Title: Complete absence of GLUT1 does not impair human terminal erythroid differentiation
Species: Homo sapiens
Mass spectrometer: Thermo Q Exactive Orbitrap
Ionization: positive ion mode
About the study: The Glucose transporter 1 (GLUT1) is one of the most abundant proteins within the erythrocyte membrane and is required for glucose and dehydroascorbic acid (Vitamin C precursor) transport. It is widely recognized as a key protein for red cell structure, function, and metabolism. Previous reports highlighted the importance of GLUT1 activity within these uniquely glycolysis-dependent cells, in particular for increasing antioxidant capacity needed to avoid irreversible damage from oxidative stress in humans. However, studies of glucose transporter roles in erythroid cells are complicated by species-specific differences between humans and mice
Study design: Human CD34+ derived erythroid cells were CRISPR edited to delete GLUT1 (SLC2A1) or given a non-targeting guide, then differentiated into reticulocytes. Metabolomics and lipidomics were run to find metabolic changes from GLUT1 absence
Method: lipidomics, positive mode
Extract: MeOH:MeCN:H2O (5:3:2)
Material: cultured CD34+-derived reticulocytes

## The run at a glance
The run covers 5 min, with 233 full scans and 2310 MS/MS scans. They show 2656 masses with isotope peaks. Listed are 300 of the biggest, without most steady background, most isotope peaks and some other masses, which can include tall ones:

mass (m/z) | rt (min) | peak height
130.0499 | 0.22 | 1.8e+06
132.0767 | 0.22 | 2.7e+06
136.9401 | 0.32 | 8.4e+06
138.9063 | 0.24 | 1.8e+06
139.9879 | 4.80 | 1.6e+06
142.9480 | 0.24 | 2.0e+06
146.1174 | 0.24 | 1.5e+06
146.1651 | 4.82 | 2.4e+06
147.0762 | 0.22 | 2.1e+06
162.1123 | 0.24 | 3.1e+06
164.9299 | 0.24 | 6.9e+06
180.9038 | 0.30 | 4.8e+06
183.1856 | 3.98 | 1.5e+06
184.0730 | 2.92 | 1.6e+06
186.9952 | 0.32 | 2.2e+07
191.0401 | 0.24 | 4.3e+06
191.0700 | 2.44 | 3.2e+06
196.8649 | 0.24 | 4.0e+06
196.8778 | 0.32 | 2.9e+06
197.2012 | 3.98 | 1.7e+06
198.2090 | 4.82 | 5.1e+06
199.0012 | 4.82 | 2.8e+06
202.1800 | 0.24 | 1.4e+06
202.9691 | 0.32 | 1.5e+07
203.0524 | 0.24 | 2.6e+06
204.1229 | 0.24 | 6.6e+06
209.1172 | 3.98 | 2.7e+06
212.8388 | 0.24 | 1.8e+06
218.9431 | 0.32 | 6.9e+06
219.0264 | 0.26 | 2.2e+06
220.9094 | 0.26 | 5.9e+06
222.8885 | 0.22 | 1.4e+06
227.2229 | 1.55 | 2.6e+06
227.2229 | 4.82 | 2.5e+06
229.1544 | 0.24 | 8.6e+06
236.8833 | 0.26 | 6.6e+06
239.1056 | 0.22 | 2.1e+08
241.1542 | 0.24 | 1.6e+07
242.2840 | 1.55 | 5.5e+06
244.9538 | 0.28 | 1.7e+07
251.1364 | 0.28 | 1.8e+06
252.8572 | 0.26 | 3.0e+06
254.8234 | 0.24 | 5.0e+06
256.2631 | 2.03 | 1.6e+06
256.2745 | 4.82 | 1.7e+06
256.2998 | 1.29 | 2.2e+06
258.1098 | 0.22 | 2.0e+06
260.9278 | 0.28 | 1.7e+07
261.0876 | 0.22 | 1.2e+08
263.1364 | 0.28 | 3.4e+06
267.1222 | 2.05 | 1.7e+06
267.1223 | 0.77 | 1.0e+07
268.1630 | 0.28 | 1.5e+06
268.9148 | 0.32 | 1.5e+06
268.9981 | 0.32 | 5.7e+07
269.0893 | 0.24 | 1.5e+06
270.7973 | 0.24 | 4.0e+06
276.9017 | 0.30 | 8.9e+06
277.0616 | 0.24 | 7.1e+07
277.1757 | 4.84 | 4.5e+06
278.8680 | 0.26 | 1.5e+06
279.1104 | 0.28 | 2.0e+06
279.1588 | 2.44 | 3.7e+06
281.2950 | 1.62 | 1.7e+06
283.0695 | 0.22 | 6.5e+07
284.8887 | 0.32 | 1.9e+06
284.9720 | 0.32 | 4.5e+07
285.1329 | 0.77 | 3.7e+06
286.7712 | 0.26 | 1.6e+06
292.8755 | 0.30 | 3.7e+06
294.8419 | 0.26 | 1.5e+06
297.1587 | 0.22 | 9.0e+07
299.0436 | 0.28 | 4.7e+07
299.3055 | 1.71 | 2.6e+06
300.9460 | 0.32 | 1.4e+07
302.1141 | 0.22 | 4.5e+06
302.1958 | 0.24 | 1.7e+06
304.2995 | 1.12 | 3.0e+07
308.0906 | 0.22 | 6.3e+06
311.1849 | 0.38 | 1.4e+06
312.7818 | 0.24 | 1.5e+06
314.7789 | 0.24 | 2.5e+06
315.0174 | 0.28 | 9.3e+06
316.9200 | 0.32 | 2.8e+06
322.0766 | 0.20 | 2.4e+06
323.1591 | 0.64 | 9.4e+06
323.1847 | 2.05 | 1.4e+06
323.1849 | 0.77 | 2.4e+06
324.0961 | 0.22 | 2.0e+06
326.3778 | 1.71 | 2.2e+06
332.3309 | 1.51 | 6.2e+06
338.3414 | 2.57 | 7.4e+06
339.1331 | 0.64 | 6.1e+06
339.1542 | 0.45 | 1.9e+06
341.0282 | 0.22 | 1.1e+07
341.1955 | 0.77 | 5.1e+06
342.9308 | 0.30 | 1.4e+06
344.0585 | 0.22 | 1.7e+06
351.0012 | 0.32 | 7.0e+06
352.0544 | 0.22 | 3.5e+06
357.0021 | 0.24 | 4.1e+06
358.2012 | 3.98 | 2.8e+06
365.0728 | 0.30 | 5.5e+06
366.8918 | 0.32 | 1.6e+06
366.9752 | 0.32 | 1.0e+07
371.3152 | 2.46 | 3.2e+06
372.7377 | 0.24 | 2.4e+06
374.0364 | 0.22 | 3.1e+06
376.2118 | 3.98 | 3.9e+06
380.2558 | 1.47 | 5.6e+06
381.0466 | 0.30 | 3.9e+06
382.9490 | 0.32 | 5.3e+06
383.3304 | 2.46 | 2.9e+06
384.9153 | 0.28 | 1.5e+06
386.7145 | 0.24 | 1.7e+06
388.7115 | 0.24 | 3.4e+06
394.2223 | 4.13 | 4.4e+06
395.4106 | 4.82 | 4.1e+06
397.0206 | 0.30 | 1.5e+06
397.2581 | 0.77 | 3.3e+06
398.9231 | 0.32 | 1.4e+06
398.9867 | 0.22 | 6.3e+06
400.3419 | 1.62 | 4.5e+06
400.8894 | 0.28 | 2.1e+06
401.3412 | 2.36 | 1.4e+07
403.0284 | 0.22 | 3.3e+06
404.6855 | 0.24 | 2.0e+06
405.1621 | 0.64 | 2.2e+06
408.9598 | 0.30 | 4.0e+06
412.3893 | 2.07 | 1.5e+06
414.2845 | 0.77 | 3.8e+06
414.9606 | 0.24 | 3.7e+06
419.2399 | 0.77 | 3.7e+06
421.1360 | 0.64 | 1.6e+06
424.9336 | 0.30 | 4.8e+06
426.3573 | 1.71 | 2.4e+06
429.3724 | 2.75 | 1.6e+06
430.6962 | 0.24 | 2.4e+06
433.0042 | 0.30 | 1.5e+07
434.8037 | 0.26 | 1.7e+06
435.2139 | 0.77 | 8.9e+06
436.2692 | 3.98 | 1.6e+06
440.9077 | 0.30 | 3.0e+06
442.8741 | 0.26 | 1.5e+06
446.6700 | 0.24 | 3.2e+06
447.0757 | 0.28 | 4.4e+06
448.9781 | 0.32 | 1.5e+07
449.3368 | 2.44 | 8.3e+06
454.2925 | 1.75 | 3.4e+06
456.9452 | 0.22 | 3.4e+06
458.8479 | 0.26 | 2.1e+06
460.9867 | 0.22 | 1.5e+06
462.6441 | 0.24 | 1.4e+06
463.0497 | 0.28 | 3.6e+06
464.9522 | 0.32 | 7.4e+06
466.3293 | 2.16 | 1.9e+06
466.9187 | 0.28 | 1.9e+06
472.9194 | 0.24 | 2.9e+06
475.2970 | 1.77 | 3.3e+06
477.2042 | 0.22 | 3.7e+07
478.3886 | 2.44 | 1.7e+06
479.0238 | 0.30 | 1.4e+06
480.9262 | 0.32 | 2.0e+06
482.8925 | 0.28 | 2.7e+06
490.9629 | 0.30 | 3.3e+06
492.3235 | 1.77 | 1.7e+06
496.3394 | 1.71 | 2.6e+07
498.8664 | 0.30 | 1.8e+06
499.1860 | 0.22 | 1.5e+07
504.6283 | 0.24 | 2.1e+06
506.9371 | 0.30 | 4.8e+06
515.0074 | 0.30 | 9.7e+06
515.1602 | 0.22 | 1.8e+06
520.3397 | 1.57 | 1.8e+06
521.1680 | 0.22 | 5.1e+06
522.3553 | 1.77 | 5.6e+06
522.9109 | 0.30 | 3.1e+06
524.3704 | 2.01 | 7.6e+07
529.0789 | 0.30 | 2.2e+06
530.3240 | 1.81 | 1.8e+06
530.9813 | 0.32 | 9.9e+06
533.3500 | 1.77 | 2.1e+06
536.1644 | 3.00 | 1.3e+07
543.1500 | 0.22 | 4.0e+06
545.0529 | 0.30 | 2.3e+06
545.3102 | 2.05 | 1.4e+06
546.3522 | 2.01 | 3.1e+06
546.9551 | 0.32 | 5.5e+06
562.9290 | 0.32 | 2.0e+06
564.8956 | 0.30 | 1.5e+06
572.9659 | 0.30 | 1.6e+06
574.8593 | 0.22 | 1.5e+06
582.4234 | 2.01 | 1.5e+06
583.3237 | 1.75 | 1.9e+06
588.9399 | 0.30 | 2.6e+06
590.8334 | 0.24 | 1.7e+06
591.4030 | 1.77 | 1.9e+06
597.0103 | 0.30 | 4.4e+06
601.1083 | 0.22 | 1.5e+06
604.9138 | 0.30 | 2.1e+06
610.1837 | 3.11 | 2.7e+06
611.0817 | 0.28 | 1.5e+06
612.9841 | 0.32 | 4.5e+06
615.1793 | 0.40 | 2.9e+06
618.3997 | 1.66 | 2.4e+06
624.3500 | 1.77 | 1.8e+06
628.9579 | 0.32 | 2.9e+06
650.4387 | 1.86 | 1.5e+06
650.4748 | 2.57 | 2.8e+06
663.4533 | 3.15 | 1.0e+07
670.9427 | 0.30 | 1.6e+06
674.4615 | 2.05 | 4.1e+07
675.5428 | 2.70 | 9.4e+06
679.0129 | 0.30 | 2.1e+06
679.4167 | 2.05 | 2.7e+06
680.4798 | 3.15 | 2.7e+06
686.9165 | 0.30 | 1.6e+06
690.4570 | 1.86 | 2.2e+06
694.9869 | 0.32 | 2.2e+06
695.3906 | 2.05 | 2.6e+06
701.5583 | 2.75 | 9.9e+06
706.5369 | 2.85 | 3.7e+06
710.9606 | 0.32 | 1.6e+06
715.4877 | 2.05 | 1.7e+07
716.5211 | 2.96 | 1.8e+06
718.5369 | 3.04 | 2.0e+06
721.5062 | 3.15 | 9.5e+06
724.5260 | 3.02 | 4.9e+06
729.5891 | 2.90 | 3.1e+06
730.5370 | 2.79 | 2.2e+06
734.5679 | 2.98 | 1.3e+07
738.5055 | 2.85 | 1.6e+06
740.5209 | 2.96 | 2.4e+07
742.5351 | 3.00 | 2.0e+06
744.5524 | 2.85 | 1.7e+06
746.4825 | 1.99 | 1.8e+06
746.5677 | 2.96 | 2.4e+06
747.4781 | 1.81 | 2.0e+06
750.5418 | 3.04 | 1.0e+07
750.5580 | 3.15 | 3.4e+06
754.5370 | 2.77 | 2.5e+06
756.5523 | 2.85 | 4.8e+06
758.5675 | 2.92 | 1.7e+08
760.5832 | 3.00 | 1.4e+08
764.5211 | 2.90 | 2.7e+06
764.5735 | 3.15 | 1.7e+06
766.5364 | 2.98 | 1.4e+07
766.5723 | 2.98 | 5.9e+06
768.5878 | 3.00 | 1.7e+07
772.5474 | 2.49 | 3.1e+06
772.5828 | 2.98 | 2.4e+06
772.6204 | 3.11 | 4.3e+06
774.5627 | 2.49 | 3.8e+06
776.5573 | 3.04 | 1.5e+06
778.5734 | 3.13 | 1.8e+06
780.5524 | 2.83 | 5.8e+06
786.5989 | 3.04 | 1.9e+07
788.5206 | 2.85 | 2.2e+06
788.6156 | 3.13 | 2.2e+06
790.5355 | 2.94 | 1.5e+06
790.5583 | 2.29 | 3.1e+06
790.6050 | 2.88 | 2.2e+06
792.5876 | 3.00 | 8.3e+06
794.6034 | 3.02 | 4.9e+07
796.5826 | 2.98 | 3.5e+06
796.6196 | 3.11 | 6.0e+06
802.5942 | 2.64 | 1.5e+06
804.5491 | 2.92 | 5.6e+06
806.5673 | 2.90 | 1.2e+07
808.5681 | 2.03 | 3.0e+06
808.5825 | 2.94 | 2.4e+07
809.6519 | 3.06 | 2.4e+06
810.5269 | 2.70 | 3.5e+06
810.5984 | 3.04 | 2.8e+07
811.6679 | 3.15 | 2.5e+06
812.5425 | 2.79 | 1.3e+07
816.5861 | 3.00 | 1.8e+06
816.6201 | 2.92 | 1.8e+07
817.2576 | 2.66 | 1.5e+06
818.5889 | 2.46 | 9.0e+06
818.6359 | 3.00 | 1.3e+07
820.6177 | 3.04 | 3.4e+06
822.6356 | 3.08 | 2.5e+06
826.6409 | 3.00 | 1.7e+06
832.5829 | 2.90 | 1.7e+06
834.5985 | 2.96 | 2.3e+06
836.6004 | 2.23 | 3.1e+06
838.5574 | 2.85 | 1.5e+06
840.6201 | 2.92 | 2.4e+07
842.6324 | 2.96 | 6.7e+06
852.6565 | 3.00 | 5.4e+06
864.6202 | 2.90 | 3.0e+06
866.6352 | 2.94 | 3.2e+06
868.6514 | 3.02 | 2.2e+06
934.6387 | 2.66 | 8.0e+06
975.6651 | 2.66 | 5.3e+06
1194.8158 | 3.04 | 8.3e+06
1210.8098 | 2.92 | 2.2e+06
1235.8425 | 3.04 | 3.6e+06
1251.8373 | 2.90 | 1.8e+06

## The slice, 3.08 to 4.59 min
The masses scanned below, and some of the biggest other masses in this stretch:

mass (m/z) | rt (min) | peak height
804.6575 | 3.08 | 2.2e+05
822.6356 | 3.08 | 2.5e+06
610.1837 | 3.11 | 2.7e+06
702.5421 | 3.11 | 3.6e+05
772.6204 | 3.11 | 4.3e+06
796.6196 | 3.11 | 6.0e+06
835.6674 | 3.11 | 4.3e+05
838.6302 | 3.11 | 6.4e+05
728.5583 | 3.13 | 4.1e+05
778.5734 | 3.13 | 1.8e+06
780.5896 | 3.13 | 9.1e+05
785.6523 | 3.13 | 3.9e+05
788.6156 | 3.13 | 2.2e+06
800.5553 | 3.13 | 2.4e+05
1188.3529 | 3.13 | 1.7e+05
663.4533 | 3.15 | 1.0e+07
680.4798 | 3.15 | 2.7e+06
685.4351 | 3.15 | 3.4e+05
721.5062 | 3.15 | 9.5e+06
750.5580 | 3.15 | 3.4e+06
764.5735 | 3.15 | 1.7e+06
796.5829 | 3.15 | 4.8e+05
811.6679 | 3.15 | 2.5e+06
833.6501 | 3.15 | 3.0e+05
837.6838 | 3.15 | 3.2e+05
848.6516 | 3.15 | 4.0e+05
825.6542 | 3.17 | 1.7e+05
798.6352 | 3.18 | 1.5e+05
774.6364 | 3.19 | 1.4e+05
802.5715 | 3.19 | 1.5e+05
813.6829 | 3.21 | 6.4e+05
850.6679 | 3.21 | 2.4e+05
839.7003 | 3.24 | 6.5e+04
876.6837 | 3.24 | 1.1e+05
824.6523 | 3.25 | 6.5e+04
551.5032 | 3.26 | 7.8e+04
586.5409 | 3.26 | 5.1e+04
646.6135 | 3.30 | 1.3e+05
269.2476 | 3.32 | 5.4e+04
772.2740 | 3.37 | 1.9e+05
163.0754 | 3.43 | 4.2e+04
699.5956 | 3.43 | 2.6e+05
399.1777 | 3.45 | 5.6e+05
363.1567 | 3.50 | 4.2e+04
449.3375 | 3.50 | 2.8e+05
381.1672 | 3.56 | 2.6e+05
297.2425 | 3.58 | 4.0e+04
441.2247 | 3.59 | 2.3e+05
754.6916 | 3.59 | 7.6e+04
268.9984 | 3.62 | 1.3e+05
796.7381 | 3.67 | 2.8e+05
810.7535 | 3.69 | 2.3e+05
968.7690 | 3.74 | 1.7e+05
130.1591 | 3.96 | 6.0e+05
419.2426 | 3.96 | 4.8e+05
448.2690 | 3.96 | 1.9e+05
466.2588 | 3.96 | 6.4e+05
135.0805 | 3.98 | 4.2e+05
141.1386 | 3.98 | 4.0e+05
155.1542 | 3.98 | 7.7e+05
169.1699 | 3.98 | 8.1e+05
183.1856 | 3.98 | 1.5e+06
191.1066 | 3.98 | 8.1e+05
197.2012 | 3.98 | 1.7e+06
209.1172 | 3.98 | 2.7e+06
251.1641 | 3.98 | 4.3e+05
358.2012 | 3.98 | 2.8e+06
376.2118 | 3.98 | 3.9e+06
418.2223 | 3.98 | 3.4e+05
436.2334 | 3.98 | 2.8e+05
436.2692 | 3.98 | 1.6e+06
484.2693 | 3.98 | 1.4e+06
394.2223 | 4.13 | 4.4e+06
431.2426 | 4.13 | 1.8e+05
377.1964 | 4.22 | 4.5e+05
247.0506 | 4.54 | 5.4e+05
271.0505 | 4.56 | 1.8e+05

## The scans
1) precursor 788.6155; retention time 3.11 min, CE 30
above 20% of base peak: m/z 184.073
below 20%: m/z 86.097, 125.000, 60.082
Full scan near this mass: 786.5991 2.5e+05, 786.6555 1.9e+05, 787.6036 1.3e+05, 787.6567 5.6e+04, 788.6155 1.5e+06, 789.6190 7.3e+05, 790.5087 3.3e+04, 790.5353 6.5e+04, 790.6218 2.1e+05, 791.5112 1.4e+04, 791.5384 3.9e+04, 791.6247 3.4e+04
Lipid PC 36:1 (C44H86NO8P, [M+H]+); chains and positions are not fixed.
Fragment ions:
86.097 = C5H12N+
184.073 = C5H15NO4P+

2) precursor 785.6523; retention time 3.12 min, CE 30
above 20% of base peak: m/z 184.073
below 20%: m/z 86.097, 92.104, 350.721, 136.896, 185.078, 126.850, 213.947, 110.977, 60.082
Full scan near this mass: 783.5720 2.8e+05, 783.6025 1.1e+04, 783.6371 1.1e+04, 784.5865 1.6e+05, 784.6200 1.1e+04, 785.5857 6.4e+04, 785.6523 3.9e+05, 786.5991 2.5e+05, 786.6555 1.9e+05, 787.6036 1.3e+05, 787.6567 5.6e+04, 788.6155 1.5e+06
Level 3: SM 40:2;O2 | C45H89N2O6P | [M+H]+. Only the total of carbons and double bonds is known.
Fragment ions:
86.097 = C5H12N+
184.073 = C5H15NO4P+

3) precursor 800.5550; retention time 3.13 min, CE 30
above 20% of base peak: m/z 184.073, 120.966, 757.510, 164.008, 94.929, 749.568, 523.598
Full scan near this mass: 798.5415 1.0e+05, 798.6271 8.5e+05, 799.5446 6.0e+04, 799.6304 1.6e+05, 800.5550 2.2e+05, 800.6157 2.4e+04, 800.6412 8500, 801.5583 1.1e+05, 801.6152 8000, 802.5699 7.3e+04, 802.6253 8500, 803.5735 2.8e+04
Composition C45H80NNaO7P+; not identified further. Another ion of the same compound would help confirm this.

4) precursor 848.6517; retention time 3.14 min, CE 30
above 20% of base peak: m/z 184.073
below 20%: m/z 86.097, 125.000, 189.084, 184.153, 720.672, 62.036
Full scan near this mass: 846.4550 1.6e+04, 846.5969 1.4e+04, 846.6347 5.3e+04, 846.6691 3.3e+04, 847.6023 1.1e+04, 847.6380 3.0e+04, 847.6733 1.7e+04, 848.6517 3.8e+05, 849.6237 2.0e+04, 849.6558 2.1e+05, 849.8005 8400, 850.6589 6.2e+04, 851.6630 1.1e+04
[M+H]+ of PC O-42:6, C50H90NO7P (rule-based lipid annotation).
Fragment ions:
86.097 = C5H12N+
125.000 = C2H6O4P+
184.073 = C5H15NO4P+

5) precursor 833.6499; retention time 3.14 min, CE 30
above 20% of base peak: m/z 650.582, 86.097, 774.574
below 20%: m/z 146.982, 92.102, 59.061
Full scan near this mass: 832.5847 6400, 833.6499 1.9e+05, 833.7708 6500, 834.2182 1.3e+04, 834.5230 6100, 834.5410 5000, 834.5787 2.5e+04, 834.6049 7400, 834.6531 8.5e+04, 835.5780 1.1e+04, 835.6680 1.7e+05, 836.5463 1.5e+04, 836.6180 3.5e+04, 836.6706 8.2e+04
C47H91N2NaO6P+; most likely C47H91N2O6P as [M+Na]+. No structure assigned. Likely class: Sphingolipids.
Fragment ions:
59.061 = C2H7N2+
86.097 = C5H12N+
146.982 = C2H5NaO4P+

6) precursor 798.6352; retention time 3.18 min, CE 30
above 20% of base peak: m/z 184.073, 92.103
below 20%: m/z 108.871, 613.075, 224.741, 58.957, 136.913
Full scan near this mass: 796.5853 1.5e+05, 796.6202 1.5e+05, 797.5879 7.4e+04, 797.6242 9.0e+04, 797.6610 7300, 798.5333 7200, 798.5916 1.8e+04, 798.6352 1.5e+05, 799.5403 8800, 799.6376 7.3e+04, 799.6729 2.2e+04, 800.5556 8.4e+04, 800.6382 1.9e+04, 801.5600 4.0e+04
ether phosphatidylcholine; PC O-38:3; C46H88NO7P; [M+H]+.
Fragment ions:
184.073 = C5H15NO4P+

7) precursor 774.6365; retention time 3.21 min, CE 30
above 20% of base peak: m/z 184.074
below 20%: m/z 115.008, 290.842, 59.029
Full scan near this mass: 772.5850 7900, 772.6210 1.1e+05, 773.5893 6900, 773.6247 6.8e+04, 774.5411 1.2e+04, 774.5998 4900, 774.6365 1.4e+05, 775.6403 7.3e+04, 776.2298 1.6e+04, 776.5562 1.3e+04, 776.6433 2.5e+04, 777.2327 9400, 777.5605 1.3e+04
C44H89NO7P+; most likely C44H88NO7P as [M+H]+. No structure assigned. Likely class: Glycerophospholipids.
Fragment ions:
184.074 = C5H15NO4P+

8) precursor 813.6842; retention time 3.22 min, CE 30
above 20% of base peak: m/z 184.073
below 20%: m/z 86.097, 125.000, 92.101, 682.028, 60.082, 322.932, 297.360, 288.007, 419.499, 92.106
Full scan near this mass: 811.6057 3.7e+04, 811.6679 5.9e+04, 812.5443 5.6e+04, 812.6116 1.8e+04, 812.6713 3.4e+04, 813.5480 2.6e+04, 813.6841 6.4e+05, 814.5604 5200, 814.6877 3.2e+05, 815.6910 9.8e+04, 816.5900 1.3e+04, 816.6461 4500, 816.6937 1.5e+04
SM 42:2;O2, C47H93N2O6P, [M+H]+; sphingomyelin by its class-specific fragments.
Fragment ions:
86.097 = C5H12N+
125.000 = C2H6O4P+
184.073 = C5H15NO4P+

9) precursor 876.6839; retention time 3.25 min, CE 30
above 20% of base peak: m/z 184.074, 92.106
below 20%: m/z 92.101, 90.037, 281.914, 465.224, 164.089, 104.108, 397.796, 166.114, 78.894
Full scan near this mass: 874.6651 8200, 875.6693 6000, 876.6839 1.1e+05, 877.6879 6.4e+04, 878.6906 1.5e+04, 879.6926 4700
Level 3: PC O-44:6 | C52H94NO7P | [M+H]+.
Fragment ions:
104.108 = C5H14NO+
184.074 = C5H15NO4P+

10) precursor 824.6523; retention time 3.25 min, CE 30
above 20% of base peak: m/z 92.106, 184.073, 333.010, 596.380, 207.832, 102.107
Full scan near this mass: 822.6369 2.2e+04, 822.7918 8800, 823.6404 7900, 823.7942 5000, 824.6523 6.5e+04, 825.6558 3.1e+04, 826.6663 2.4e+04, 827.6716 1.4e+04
Level 3: PC O-40:4 | C48H90NO7P | [M+H]+.
Fragment ions:
184.073 = C5H15NO4P+

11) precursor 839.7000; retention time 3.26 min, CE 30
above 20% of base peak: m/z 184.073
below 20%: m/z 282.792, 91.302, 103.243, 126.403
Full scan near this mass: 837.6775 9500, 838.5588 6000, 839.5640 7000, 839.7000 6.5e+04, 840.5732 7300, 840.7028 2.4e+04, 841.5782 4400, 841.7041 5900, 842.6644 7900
C49H96N2O6P+; most likely C49H95N2O6P as [M+H]+. No structure assigned. This scan alone may not settle the call.
Fragment ions:
184.073 = C5H15NO4P+

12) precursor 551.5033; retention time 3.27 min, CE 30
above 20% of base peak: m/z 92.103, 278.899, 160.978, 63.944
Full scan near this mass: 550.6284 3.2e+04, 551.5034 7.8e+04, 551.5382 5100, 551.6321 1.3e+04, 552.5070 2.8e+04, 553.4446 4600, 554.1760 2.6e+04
Best ion formula, uncertain: C35H67O4+. Much of the strong signal is not assigned to this ion.

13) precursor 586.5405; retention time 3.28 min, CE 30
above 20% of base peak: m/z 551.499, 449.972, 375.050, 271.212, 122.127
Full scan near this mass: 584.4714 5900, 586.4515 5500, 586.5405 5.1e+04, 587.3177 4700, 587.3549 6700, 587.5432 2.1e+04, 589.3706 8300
Best ion formula, uncertain: C35H72NO5+. Much of the strong signal is not assigned to this ion.

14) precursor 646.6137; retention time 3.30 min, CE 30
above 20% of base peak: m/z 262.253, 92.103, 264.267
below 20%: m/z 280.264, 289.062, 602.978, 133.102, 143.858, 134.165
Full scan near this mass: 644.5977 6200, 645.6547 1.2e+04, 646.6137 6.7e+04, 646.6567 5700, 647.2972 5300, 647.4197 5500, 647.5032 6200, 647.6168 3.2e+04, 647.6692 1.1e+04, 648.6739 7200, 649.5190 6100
C42H80NO3+; most likely C42H79NO3 as [M+H]+. No structure assigned.

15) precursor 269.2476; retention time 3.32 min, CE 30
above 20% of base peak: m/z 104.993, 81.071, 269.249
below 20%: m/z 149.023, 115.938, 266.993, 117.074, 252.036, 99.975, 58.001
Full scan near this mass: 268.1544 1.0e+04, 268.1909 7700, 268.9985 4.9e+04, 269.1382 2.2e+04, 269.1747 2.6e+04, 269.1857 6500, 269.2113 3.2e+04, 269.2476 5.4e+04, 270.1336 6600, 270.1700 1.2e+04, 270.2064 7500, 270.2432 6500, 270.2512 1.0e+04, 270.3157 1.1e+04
Best ion formula, uncertain: C17H33O2+. This scan alone may not settle the call. Much of the strong signal is not assigned to this ion. The spectrum may be mixed.

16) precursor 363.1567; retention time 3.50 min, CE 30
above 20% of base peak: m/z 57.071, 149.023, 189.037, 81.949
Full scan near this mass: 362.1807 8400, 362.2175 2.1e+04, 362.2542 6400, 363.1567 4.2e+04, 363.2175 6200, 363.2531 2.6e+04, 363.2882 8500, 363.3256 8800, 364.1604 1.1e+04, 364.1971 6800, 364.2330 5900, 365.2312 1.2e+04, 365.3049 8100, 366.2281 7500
Best ion formula, uncertain: C21H24NaO4+. The spectrum may be mixed.
Fragment ions:
57.071 = C4H9+
149.023 = C8H5O3+

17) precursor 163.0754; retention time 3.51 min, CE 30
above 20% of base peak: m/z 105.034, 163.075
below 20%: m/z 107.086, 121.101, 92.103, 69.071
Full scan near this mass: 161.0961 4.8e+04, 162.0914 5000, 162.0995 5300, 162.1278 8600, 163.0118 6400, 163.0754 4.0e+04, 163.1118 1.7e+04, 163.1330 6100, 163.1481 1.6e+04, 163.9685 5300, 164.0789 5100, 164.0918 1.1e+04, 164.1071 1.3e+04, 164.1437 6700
Composition C10H11O2+; not identified further.
Fragment ions:
105.034 = C7H5O+
107.086 = C8H11+
163.075 = C10H11O2+ (precursor)
Candidates, with the chance of each:
23% Allyl benzoate, C=CCOC(=O)c1ccccc1 as [M+H]+
15% Benzoylacetone, CC(=O)CC(=O)c1ccccc1 as [M+H]+
5% 3-hydroxypropyl benzoate, O=C(OCCCO)c1ccccc1 as [M+H-H2O]+
57% not listed

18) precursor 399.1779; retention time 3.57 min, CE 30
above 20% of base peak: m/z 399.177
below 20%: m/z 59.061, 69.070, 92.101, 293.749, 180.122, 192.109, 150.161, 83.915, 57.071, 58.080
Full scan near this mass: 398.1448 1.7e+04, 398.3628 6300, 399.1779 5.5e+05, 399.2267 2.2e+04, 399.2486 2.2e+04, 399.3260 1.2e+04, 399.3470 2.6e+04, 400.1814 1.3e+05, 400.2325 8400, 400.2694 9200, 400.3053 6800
Composition C21H28NaO6+; not identified further. Another ion of the same compound would help confirm this.

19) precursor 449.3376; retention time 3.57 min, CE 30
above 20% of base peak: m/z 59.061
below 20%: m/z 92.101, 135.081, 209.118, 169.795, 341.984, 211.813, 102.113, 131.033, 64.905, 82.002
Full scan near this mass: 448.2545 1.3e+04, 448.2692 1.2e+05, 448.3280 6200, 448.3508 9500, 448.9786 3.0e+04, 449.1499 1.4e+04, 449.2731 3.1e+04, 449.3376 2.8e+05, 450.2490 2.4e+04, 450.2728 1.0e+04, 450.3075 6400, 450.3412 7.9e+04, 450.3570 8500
Best ion formula, uncertain: C26H45N2O4+.
Fragment ions:
59.061 = C2H7N2+
135.081 = C9H11O+
209.118 = C12H17O3+

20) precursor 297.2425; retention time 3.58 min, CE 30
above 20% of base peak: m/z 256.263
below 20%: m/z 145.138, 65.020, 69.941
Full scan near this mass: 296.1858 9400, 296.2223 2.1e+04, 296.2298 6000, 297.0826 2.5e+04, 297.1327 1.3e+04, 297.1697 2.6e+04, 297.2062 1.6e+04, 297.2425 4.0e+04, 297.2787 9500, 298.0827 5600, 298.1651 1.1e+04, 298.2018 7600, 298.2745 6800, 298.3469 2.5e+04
Best ion formula, uncertain: C18H33O3+. Much of the strong signal is not assigned to this ion. The spectrum may be mixed.

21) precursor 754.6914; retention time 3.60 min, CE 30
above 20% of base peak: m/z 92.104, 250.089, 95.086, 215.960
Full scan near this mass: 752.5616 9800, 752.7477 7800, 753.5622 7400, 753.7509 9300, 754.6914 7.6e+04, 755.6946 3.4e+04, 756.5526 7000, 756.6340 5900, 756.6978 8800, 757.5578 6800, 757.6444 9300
Best ion formula, uncertain: C46H92NO6+. Much of the strong signal is not assigned to this ion.

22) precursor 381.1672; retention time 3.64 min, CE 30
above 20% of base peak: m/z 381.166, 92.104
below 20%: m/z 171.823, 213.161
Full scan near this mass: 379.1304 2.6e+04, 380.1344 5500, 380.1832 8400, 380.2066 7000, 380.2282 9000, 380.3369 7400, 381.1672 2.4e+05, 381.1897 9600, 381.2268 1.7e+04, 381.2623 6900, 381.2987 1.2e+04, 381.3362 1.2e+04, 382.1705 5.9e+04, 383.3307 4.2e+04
Composition C21H26NaO5+; not identified further. Another ion of the same compound would help confirm this.

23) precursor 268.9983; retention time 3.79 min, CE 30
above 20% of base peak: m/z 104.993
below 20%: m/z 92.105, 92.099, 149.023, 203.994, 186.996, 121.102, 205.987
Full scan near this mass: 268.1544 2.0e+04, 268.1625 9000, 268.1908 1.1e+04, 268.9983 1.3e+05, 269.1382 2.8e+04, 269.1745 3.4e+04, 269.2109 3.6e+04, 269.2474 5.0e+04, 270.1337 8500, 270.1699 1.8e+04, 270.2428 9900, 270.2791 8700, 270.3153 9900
Reads as salt cluster ion (C6H9O6Na4+). This scan alone may not settle the call. The spectrum may be mixed.

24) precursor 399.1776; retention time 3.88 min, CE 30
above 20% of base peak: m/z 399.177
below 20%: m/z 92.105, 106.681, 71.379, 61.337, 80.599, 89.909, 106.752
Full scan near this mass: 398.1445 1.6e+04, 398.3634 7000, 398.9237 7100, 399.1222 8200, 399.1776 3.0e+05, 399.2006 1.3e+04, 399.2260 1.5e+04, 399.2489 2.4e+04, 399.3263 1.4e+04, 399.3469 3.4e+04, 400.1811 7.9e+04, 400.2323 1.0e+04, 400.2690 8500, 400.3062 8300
Composition C21H28NaO6+; not identified further. Another ion of the same compound would help confirm this.

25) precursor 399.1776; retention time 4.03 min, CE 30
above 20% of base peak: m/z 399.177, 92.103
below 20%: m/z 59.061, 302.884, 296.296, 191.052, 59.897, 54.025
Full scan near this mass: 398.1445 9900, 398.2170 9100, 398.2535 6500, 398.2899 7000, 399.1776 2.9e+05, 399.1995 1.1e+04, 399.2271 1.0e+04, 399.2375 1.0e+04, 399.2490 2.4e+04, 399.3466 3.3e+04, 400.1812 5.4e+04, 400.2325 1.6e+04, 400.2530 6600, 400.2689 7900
Composition C21H28NaO6+; not identified further. Another ion of the same compound would help confirm this.

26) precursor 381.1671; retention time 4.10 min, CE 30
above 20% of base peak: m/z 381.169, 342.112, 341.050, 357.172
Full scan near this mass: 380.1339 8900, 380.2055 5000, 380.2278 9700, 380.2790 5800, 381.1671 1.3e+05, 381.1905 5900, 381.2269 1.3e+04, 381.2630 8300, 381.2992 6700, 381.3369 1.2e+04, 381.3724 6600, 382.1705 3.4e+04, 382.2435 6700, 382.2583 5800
Composition C21H26NaO5+; not identified further. Another ion of the same compound would help confirm this.

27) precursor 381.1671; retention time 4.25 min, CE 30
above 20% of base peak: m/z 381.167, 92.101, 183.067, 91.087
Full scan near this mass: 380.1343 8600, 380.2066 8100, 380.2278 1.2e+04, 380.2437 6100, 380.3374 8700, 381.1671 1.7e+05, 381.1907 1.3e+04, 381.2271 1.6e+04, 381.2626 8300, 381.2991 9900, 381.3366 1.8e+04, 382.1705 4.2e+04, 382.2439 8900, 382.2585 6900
Composition C21H26NaO5+; not identified further. Another ion of the same compound would help confirm this.

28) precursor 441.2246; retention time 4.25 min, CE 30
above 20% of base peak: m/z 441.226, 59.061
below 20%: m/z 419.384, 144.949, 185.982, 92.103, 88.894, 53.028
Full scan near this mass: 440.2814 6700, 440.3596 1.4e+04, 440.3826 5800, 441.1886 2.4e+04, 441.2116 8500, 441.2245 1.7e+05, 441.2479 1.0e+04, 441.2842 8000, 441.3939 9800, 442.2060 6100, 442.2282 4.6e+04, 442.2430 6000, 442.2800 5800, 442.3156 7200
Composition C24H34NaO6+; not identified further. Another ion of the same compound would help confirm this.

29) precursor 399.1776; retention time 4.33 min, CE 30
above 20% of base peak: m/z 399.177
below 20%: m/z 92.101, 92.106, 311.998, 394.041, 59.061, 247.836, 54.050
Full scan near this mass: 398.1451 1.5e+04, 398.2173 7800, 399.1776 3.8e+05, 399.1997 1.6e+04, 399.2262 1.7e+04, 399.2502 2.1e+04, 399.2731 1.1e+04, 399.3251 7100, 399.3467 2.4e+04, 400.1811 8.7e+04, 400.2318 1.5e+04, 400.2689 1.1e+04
Composition C21H28NaO6+; not identified further. Another ion of the same compound would help confirm this.

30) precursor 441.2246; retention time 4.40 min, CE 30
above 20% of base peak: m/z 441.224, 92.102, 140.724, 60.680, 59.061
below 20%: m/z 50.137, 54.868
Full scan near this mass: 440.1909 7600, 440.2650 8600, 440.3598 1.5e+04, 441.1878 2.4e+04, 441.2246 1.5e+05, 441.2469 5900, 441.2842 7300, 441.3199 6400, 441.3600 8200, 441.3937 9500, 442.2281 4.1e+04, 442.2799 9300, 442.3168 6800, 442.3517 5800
Composition C24H34NaO6+; not identified further. Another ion of the same compound would help confirm this. Much of the strong signal is not assigned to this ion.

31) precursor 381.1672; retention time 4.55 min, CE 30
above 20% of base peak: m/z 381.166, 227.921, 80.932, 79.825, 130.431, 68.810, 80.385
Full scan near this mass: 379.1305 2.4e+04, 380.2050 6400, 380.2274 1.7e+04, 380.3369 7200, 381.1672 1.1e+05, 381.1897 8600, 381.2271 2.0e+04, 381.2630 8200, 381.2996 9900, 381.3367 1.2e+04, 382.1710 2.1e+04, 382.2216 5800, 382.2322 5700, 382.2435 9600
Composition C21H26NaO5+; not identified further. Another ion of the same compound would help confirm this. Much of the strong signal is not assigned to this ion.

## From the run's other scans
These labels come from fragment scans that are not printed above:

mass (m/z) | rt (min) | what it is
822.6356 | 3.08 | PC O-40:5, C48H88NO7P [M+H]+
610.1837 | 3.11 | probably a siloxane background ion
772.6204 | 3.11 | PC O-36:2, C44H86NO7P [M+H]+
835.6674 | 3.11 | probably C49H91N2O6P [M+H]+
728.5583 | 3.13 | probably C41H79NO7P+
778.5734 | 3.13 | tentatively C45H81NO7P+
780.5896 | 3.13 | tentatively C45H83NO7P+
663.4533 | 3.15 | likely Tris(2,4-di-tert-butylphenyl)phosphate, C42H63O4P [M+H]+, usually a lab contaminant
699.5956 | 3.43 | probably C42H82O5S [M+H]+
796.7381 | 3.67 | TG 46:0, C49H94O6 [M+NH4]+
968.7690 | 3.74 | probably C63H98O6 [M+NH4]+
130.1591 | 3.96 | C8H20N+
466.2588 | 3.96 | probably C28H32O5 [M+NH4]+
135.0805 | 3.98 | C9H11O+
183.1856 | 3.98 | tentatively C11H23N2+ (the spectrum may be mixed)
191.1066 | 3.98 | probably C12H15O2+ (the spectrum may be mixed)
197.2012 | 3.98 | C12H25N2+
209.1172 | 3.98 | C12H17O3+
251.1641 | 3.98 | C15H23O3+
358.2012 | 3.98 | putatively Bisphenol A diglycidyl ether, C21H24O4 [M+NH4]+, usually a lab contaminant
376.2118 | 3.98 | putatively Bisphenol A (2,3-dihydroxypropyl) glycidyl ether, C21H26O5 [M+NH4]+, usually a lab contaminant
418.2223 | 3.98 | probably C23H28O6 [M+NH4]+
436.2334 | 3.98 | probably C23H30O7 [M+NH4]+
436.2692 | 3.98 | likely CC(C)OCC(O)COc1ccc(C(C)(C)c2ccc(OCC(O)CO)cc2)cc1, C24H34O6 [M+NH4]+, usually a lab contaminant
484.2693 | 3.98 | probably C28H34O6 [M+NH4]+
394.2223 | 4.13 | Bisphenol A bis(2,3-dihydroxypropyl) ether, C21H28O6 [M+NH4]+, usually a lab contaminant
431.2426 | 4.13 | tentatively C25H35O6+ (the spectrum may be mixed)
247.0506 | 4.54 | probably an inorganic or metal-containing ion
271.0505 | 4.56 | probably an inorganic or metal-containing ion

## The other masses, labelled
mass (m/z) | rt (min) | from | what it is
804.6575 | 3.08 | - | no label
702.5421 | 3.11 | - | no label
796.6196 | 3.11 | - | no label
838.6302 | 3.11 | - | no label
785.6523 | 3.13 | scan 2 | SM 40:2;O2, C45H89N2O6P [M+H]+
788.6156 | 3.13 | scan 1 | PC 36:1, C44H86NO8P [M+H]+
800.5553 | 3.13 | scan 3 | probably C45H80NNaO7P+
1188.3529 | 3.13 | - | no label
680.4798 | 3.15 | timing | probably [M+NH4]+ of the molecule that gives 663.4533 (likely Tris(2,4-di-tert-butylphenyl)phosphate), usually a lab contaminant
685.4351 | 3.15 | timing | probably [M+Na]+ of the molecule that gives 663.4533 (likely Tris(2,4-di-tert-butylphenyl)phosphate), usually a lab contaminant
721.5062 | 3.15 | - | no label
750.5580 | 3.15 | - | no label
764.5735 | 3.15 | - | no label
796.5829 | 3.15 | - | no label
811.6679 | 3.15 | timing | probably [M+H]+ of the molecule that gives 833.6501 (C47H91N2O6P)
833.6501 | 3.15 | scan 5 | probably C47H91N2O6P [M+Na]+
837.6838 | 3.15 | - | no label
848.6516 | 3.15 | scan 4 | PC O-42:6, C50H90NO7P [M+H]+
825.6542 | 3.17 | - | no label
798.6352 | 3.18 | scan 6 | PC O-38:3, C46H88NO7P [M+H]+
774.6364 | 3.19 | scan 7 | probably C44H88NO7P [M+H]+
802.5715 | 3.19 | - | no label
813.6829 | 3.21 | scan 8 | SM 42:2;O2, C47H93N2O6P [M+H]+
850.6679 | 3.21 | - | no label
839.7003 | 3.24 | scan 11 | probably C49H95N2O6P [M+H]+
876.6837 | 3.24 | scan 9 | PC O-44:6, C52H94NO7P [M+H]+
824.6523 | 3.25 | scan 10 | PC O-40:4, C48H90NO7P [M+H]+
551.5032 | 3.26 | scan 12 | tentatively C35H67O4+ (the spectrum may be mixed)
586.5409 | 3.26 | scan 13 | tentatively C35H72NO5+ (the spectrum may be mixed)
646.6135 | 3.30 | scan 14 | probably C42H79NO3 [M+H]+
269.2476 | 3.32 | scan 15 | tentatively C17H33O2+ (the spectrum may be mixed)
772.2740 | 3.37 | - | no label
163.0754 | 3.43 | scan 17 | C10H11O2+
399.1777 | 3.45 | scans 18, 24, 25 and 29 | probably C21H28NaO6+
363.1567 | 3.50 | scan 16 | tentatively C21H24NaO4+ (the spectrum may be mixed)
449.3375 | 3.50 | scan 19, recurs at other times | tentatively C26H45N2O4+ (perhaps background, or a peak's tail)
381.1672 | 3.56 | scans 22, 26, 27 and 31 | probably C21H26NaO5+
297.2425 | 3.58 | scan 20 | tentatively C18H33O3+ (the spectrum may be mixed)
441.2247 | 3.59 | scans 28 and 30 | probably C24H34NaO6+
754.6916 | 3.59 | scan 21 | tentatively C46H92NO6+ (the spectrum may be mixed)
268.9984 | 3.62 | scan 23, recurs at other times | probably a salt cluster ion (perhaps background, or a peak's tail)
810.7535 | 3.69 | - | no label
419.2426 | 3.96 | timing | probably [M+H]+ of the molecule that gives 436.2692 (C24H34O6), usually a lab contaminant
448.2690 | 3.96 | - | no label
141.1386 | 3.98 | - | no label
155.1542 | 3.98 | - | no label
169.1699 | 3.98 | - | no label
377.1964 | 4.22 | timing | probably [M+H]+ of the molecule that gives 394.2223 (Bisphenol A bis(2,3-dihydroxypropyl) ether), usually a lab contaminant

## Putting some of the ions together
- At 3.15 min, 3 masses probably come from one molecule, likely Tris(2,4-di-tert-butylphenyl)phosphate (C42H63O4P), usually a lab contaminant: 663.4533 [M+H]+, 685.4351 [M+Na]+ and 680.4798 [M+NH4]+.
- At 3.15 min, 2 masses probably come from one molecule, C47H91N2O6P: 833.6501 [M+Na]+ and 811.6679 [M+H]+.
- At 3.98 min, 2 masses probably come from one molecule, likely CC(C)OCC(O)COc1ccc(C(C)(C)c2ccc(OCC(O)CO)cc2)cc1 (C24H34O6), usually a lab contaminant: 436.2692 [M+NH4]+ and 419.2426 [M+H]+.
- At 4.13 min, 2 masses probably come from one molecule, Bisphenol A bis(2,3-dihydroxypropyl) ether (C21H28O6), usually a lab contaminant: 394.2223 [M+NH4]+ and 377.1964 [M+H]+.